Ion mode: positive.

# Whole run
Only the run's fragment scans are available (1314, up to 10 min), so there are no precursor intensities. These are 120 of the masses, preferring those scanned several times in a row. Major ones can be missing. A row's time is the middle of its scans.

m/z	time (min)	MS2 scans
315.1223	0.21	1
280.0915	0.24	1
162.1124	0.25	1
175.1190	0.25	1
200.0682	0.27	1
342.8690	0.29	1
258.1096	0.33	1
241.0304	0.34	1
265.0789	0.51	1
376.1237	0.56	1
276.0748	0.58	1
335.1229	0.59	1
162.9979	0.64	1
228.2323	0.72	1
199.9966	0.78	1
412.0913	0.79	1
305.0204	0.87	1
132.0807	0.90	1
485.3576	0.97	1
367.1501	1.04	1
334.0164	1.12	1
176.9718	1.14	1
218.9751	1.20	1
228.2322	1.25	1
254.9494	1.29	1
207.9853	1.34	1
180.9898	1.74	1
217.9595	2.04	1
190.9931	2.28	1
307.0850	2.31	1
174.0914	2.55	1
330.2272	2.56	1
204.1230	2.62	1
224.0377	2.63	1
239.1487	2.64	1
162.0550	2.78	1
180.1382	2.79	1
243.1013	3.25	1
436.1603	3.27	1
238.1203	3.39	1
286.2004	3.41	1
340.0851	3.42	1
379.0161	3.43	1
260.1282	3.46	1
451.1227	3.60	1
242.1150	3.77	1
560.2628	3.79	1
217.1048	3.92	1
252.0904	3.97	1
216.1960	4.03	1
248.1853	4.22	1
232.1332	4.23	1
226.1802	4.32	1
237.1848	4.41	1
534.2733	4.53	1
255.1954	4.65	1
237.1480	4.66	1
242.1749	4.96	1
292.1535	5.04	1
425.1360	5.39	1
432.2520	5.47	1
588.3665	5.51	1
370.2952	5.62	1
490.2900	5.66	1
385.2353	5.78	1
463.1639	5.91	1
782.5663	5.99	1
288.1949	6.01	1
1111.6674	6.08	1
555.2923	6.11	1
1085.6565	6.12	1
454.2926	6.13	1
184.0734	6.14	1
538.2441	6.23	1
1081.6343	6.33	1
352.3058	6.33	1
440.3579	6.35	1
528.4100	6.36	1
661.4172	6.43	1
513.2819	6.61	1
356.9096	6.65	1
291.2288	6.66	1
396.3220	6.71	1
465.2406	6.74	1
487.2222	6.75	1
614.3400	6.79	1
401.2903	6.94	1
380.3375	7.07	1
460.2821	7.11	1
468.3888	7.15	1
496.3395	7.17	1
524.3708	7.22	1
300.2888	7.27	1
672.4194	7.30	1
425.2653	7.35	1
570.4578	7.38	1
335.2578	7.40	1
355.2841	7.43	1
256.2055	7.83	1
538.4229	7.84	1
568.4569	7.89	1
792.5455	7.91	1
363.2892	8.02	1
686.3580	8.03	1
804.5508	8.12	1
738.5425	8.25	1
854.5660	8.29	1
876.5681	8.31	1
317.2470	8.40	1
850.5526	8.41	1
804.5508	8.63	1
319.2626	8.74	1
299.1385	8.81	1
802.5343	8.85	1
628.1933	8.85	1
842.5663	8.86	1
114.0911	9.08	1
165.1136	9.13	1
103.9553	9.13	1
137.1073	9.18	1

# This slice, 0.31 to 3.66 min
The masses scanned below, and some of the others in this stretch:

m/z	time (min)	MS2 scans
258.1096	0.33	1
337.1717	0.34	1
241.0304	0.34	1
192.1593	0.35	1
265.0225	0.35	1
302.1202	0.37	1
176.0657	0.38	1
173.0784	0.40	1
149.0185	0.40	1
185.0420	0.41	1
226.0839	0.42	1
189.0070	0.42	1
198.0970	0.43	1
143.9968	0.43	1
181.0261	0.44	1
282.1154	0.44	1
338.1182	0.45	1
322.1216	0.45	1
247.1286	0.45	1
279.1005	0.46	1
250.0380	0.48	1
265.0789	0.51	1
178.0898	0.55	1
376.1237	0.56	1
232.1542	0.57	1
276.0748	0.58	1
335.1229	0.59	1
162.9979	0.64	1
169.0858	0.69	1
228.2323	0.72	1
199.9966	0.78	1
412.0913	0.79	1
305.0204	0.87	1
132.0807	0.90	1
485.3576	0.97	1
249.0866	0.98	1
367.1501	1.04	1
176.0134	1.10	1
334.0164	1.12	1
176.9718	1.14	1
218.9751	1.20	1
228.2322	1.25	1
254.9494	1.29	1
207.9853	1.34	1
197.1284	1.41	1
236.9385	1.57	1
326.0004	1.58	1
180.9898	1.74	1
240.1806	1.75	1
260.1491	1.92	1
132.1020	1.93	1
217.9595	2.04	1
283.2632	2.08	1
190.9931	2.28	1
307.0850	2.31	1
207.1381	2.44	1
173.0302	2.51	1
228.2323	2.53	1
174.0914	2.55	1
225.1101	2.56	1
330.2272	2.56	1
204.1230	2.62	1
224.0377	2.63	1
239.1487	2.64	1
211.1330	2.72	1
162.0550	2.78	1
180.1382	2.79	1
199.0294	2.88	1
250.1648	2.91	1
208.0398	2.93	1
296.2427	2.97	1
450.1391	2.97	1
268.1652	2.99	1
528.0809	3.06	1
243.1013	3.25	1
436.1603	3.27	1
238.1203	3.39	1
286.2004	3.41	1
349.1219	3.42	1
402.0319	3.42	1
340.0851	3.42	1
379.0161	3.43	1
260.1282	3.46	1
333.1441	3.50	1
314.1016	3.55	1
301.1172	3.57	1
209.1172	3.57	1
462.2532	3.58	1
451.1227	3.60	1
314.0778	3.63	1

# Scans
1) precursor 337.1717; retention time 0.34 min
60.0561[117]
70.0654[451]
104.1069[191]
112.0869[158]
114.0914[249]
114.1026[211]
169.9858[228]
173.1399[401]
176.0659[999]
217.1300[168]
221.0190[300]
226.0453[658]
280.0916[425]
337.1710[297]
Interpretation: Best ion formula, uncertain: C12H25N4O7+. This scan alone may not settle the call.
Peak assignments: 70.0654 C4H8N+; 104.1069 C5H14NO+; 112.0869 C5H10N3+; 114.0914 C6H12NO+; 114.1026 C5H12N3+; 173.1399 C7H17N4O+ (loss of C5H8O6); 176.0659 C5H10N3O4+ (loss of C7H15NO3); 217.1300 C8H17N4O3+ (loss of C4H8O4); 337.1710 C12H25N4O7+ (precursor)

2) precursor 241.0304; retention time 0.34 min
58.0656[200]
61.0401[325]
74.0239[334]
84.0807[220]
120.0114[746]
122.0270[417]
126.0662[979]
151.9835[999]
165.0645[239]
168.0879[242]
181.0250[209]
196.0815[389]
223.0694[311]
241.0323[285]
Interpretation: [M+H]+ of C6H12N2O4S2; best candidate, uncertain: Cystine, NC(CSSCC(N)C(=O)O)C(=O)O. Class: Carboxylic acids and derivatives.
Peak assignments: 58.0656 C3H8N+ (loss of C3H5NO4S2); 74.0239 C2H4NO2+ (loss of C4H9NO2S2); 84.0807 C5H10N+ (loss of CH3NO4S2); 120.0114 C3H6NO2S+ (loss of C3H7NO2S); 122.0270 C3H8NO2S+ (loss of C3H5NO2S); 151.9835 C3H6NO2S2+ (loss of C3H7NO2); 241.0323 C6H13N2O4S2+ (precursor)
Ranked candidates for C6H12N2O4S2 [M+H]+: Cystine, NC(CSSCC(N)C(=O)O)C(=O)O (0.58); none of these (0.42)

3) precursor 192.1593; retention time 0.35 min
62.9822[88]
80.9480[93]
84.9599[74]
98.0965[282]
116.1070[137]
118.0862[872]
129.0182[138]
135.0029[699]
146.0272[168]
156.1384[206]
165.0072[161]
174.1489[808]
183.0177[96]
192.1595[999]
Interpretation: [M+H]+ of C9H21NO3; best candidate, uncertain: Triisopropanolamine, CC(O)CN(CC(C)O)CC(C)O.
Peak assignments: 98.0965 C6H12N+; 116.1070 C6H14NO+ (loss of C3H8O2); 118.0862 C5H12NO2+ (loss of C4H10O); 156.1384 C9H18NO+ (loss of 2 H2O); 174.1489 C9H20NO2+ (loss of H2O); 192.1595 C9H22NO3+ (precursor)
Ranked candidates for C9H21NO3 [M+H]+: Triisopropanolamine, CC(O)CN(CC(C)O)CC(C)O (0.57); none of these (0.43)

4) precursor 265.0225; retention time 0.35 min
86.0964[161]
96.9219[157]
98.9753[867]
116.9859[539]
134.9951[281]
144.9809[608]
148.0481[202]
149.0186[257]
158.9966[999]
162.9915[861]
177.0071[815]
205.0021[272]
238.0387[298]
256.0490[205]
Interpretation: Reads as calcium adduct ion (CaC7H13O8+).

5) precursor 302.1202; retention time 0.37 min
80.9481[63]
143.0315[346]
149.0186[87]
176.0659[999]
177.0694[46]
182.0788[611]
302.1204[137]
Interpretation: Best ion formula, uncertain: C11H21NNaO7+.

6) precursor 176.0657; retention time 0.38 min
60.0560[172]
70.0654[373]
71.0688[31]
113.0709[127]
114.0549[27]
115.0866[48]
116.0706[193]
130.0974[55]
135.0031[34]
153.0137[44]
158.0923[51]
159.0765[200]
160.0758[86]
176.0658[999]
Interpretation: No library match. No formula scored well. Small ions: 113.0709 C5H9N2O+.

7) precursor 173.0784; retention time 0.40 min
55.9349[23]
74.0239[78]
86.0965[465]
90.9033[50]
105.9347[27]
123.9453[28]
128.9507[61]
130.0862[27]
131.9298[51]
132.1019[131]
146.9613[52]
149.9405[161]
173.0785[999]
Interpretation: Reads as inorganic or metal-containing ion. This scan alone may not settle the call.

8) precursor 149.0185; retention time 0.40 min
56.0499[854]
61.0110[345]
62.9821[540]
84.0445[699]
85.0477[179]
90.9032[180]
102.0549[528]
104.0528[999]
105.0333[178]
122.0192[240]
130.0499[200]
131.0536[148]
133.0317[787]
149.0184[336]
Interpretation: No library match. No formula scored well.

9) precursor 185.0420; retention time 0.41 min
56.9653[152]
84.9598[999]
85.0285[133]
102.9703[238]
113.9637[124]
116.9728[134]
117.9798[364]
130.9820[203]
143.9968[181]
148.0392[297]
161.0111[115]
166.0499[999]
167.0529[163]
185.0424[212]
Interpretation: The ion is C6H10NaO5+. This ion alone may not settle the call. Much of the strong signal is not assigned to this ion.

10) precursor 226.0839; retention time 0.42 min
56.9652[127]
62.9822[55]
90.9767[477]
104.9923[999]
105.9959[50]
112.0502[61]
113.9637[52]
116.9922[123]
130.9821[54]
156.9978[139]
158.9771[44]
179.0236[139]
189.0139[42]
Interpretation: The ion is C9H17KNO3+. This ion alone may not settle the call. Much of the strong signal is not assigned to this ion.

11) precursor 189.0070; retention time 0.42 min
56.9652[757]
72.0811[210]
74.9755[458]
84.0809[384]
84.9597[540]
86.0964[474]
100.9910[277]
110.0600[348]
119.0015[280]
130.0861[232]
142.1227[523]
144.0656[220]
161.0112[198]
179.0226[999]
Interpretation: Reads as calcium adduct ion (CaC5H9O5+).

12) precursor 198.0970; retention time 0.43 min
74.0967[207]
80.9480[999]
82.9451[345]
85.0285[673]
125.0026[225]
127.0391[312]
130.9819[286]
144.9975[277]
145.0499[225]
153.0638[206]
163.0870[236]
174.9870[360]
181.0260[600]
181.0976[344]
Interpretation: Best ion formula, uncertain: C6H16NO6+. This scan alone may not settle the call. Much of the strong signal is not assigned to this ion.

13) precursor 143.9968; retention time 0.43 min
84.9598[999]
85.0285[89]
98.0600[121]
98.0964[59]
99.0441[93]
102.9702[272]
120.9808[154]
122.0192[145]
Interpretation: Reads as inorganic or metal-containing ion.

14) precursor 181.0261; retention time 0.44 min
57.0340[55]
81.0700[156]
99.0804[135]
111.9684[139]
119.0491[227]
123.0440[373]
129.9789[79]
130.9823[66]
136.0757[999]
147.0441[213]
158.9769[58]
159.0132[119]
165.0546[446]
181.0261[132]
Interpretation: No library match. No formula scored well. Small ions: 57.0340 C3H5O+.

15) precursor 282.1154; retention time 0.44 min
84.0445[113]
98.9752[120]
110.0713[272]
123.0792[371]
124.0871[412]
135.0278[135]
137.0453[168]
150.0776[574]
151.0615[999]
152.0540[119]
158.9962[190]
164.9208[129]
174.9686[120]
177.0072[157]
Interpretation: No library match. No formula scored well. Small ions: 110.0713 C5H8N3+, 84.0445 C4H6NO+. Possible markers: 110.0713 (histidine immonium).

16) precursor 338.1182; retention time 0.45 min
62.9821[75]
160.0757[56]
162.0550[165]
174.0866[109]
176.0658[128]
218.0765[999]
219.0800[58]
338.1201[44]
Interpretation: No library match. No formula scored well. Neutral losses: C6H10O5 to 176.0658. Small ions: 174.0866 C6H12N3O3+.

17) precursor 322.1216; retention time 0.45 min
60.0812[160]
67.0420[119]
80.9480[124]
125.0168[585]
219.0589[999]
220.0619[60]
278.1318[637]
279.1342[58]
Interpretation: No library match. Candidate ion formulas, none certain: C15H20N3O3S+ 0.79. The first would be C15H19N3O3S as [M+H]+. Assuming C15H20N3O3S+: assigned ions: 278.1318 C14H20N3OS+, 219.0589 C11H11N2OS+, 125.0168 C5H5N2S+, 60.0812 C3H10N+. Neutral losses: CO2 to 278.1318.

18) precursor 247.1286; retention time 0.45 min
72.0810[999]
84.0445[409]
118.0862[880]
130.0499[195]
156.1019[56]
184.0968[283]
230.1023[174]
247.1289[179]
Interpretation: Likely gamma-glutamylvaline, CC(C)C(NC(=O)CCC(N)C(=O)O)C(=O)O (C10H18N2O5, [M+H]+). Class: Carboxylic acids and derivatives.
Peak assignments: 72.0810 C4H10N+ valine immonium; 84.0445 C4H6NO+ (loss of C6H13NO4); 118.0862 C5H12NO2+ from *NC(C(=O)O)C(C)C; 130.0499 C5H8NO3+ from *C(=O)CCC(N)C(=O)O; 156.1019 C8H14NO2+ (loss of C2H5NO3); 184.0968 C9H14NO3+ (loss of CH5NO2); 230.1023 C10H16NO5+ (loss of NH3); 247.1289 C10H19N2O5+ (precursor)
Ranked candidates for C10H18N2O5 [M+H]+: gamma-glutamylvaline, CC(C)C(NC(=O)CCC(N)C(=O)O)C(=O)O (0.71); 2-amino-5-[[(1S)-1-carboxybutyl]amino]-5-oxopentanoic acid, CCCC(NC(=O)CCC(N)C(=O)O)C(=O)O (0.04); none of these (0.25)

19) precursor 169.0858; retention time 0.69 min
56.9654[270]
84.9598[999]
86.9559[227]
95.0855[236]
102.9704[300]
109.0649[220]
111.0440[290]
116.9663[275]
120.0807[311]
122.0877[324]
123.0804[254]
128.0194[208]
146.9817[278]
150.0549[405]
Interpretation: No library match. No formula scored well. Neutral losses: CH2O2 to 123.0804, C2H4O2 to 109.0649, C2H2O3 to 95.0855. Small ions: 123.0804 C8H11O+, 120.0807 C8H10N+, 111.0440 C6H7O2+, 109.0649 C7H9O+, 95.0855 C7H11+. Possible markers: 120.0807 (phenylalanine immonium).

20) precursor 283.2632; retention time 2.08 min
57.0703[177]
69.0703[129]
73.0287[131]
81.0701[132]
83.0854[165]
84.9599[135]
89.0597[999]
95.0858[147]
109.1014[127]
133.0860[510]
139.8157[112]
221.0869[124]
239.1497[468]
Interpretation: Likely formula C18H34O2 ([M+H]+, ion C18H35O2+).
Peak assignments: 57.0703 C4H9+; 69.0703 C5H9+; 73.0287 C3H5O2+; 81.0701 C6H9+; 83.0854 C6H11+; 95.0858 C7H11+ (loss of C11H24O2); 109.1014 C8H13+ (loss of C10H22O2)

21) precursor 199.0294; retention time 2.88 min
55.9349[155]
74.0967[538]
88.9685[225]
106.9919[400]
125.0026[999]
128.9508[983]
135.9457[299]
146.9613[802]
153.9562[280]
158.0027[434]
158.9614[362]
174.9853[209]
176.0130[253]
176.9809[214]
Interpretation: Reads as inorganic or metal-containing ion.

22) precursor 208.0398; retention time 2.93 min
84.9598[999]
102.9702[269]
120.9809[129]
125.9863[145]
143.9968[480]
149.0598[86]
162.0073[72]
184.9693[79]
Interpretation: Reads as calcium adduct ion (CaC7H10N3O2+).

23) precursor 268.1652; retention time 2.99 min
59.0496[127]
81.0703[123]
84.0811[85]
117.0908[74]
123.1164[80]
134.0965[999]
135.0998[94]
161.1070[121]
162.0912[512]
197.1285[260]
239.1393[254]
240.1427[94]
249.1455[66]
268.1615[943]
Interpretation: Likely formula C13H21N3O3 ([M+H]+, ion C13H22N3O3+). Class: Carboxylic acids and derivatives. This scan alone may not settle the call.
Peak assignments: 59.0496 C3H7O+; 81.0703 C6H9+ (loss of C7H13N3O3); 84.0811 C5H10N+ (loss of C8H12N2O3); 117.0908 C6H13O2+ (loss of C7H9N3O); 123.1164 C9H15+ (loss of C4H7N3O3); 134.0965 C9H12N+ (loss of C4H10N2O3); 161.1070 C10H13N2+ (loss of C3H9NO3); 162.0912 C10H12NO+ (loss of C3H10N2O2); 197.1285 C10H17N2O2+ (loss of C3H5NO); 239.1393 C12H19N2O3+ (loss of CH3N)

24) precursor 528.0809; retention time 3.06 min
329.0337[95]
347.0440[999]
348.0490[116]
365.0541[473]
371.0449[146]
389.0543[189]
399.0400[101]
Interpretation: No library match. Candidate ion formulas, none certain: C21H22NO13S+ 0.46. Neutral losses: C5H7NO3 to 399.0400.

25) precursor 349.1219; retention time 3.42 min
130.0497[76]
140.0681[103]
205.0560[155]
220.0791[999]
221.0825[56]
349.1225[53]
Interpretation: Likely formula C17H20N2O4S ([M+H]+, ion C17H21N2O4S+).
Peak assignments: 130.0497 C5H8NO3+; 205.0560 C11H11NOS+•; 220.0791 C12H14NOS+ (loss of C5H7NO3); 349.1225 C17H21N2O4S+ (precursor)

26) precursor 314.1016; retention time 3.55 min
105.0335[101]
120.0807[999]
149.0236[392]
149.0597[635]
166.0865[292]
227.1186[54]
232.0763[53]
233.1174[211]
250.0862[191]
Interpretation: Likely 2-[(1-carboxy-2-phenylethyl)carbamoyl]benzoic acid, O=C(O)c1ccccc1C(=O)NC(Cc1ccccc1)C(=O)O (C17H15NO5, [M+H]+). Class: Carboxylic acids and derivatives.
Peak assignments: 105.0335 C7H5O+ benzoyl; 120.0807 C8H10N+ phenylalanine immonium; 149.0236 C8H5O3+ from *C(=O)c1ccccc1C(=O)O; 149.0597 C9H9O2+ from *C(Cc1ccccc1)C(=O)O; 166.0865 C9H12NO2+ from *NC(Cc1ccccc1)C(=O)O; 232.0763 C16H10NO+; 250.0862 C16H12NO2+ (loss of CH2O2 + H2O)
Ranked candidates for C17H15NO5 [M+H]+: 2-[(1-carboxy-2-phenylethyl)carbamoyl]benzoic acid, O=C(O)c1ccccc1C(=O)NC(Cc1ccccc1)C(=O)O (0.76); none of these (0.24)

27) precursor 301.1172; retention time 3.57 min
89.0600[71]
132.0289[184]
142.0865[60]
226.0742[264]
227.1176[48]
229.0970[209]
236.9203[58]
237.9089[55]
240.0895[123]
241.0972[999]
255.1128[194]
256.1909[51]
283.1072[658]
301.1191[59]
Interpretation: Likely formula C16H16N2O4 ([M+H]+, ion C16H17N2O4+).
Peak assignments: 132.0289 C4H6NO4+ (loss of C12H11N); 142.0865 C7H12NO2+ (loss of C9H5NO2); 226.0742 C13H10N2O2+•; 227.1176 C14H15N2O+ (loss of C2H2O3); 229.0970 C13H13N2O2+ (loss of C3H4O2); 240.0895 C14H12N2O2+•; 241.0972 C14H13N2O2+ (loss of C2H4O2); 255.1128 C15H15N2O2+ (loss of CH2O2); 283.1072 C16H15N2O3+ (loss of H2O); 301.1191 C16H17N2O4+ (precursor)
Ranked candidates for C16H16N2O4 [M+H]+: C=CC1=C(C)C(=CC2=NC(=O)C(CCC(=O)O)=C2C)NC1=O (0.16); none of these (0.84)

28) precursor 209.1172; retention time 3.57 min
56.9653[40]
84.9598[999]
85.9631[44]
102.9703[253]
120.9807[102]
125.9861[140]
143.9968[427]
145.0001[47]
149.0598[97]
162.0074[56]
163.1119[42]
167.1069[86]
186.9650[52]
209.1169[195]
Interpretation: The ion is C12H17O3+. This scan alone may not settle the call. Much of the strong signal is not assigned to this ion.

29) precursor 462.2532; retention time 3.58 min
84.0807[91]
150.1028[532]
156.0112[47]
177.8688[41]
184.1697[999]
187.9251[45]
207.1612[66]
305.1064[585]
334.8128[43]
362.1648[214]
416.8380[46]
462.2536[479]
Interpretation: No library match. Candidate ion formulas, none certain: C31H32N3O+ 0.62; C23H36N5O3S+ 0.12. The first would be C31H31N3O as [M+H]+. Assuming C31H32N3O+: assigned product ions: 362.1648 C25H20N3+, 305.1064 C22H13N2+, 184.1697 C11H22NO+, 150.1028 C8H12N3+, 84.0807 C5H10N+.

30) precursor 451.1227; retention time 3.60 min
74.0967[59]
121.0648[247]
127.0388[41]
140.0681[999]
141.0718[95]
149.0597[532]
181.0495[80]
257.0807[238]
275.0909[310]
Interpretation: Likely formula C21H22O11 ([M+H]+, ion C21H23O11+). This scan alone may not settle the call.
Peak assignments: 121.0648 C8H9O+; 127.0388 C6H7O3+; 149.0597 C9H9O2+; 181.0495 C9H9O4+; 257.0807 C15H13O4+ (loss of C6H10O7); 275.0909 C15H15O5+ (loss of C6H8O6)

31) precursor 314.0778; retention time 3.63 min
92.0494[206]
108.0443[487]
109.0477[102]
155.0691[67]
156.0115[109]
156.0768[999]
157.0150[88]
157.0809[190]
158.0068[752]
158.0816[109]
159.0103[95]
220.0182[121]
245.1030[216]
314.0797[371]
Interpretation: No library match. No formula scored well. Small ions: 158.0816 C7H12NO3+, 156.0768 C6H10N3O2+, 108.0443 C6H6NO+, 92.0494 C6H6N+.

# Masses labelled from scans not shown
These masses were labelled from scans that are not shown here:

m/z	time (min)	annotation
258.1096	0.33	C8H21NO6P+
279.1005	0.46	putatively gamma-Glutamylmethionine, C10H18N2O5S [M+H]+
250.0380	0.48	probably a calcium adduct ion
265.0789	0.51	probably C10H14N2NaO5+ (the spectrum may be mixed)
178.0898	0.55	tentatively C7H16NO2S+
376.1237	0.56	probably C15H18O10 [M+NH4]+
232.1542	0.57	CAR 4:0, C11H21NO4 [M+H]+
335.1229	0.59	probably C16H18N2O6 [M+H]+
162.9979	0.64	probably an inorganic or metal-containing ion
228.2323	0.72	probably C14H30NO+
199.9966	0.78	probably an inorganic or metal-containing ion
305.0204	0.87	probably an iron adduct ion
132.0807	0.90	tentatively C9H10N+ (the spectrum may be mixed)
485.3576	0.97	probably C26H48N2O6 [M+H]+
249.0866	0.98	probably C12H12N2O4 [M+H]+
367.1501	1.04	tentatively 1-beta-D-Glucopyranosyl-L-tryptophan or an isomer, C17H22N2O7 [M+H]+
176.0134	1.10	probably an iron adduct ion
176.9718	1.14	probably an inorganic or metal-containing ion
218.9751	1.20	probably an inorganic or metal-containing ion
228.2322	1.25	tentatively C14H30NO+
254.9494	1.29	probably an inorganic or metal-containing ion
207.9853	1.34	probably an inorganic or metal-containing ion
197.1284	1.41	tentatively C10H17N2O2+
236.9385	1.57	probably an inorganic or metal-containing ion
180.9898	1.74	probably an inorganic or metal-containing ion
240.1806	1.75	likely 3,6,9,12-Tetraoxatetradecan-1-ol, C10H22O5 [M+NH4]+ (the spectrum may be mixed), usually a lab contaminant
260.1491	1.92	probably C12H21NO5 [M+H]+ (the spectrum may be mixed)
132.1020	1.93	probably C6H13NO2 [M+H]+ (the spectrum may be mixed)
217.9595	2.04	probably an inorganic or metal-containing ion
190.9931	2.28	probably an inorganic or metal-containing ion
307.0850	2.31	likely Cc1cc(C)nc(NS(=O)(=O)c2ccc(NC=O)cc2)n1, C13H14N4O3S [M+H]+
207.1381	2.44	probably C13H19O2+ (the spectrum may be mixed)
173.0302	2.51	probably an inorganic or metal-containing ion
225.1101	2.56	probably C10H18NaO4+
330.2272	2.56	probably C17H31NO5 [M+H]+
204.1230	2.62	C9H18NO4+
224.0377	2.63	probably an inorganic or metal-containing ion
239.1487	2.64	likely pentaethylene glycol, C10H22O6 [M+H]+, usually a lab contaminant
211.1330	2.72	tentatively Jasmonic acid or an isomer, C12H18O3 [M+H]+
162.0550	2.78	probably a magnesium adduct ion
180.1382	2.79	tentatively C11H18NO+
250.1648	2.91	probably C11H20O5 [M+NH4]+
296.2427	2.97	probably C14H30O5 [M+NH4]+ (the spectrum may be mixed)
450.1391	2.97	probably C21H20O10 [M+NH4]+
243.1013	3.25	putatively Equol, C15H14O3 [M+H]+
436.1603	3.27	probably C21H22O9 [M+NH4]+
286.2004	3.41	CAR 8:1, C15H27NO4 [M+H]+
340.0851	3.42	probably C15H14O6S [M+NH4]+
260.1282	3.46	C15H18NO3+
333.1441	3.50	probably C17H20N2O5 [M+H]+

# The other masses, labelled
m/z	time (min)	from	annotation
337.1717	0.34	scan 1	tentatively C12H25N4O7+
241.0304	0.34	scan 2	tentatively Cystine, C6H12N2O4S2 [M+H]+
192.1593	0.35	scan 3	tentatively Triisopropanolamine, C9H21NO3 [M+H]+, usually a lab contaminant
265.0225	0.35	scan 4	probably a calcium adduct ion
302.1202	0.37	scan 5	tentatively C11H21NNaO7+
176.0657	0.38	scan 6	no label
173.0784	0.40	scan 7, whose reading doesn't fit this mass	no label
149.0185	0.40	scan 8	no label
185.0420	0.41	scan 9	probably C6H10NaO5+ (the spectrum may be mixed)
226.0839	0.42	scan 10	probably C9H17KNO3+ (the spectrum may be mixed)
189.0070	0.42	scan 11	probably a calcium adduct ion
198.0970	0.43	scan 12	tentatively C6H16NO6+ (the spectrum may be mixed)
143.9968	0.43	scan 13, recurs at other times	probably an inorganic or metal-containing ion (perhaps background, or a peak's tail)
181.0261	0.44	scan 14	no label
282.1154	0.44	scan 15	no label
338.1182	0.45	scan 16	no label
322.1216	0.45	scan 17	no label
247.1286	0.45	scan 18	likely gamma-glutamylvaline, C10H18N2O5 [M+H]+
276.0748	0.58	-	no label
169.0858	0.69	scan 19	no label
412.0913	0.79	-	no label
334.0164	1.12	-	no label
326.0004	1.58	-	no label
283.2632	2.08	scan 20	probably C18H34O2 [M+H]+
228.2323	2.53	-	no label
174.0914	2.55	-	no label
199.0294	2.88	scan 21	probably an inorganic or metal-containing ion
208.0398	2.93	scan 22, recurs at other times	probably a calcium adduct ion (perhaps background, or a peak's tail)
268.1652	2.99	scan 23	probably C13H21N3O3 [M+H]+
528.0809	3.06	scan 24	no label
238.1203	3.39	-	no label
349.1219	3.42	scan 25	probably C17H20N2O4S [M+H]+
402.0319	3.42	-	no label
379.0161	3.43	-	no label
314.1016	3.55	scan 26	likely 2-[(1-carboxy-2-phenylethyl)carbamoyl]benzoic acid, C17H15NO5 [M+H]+
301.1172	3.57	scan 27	probably C16H16N2O4 [M+H]+
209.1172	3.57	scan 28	probably C12H17O3+ (the spectrum may be mixed)
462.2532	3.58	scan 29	no label
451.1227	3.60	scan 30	probably C21H22O11 [M+H]+
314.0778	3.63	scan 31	no label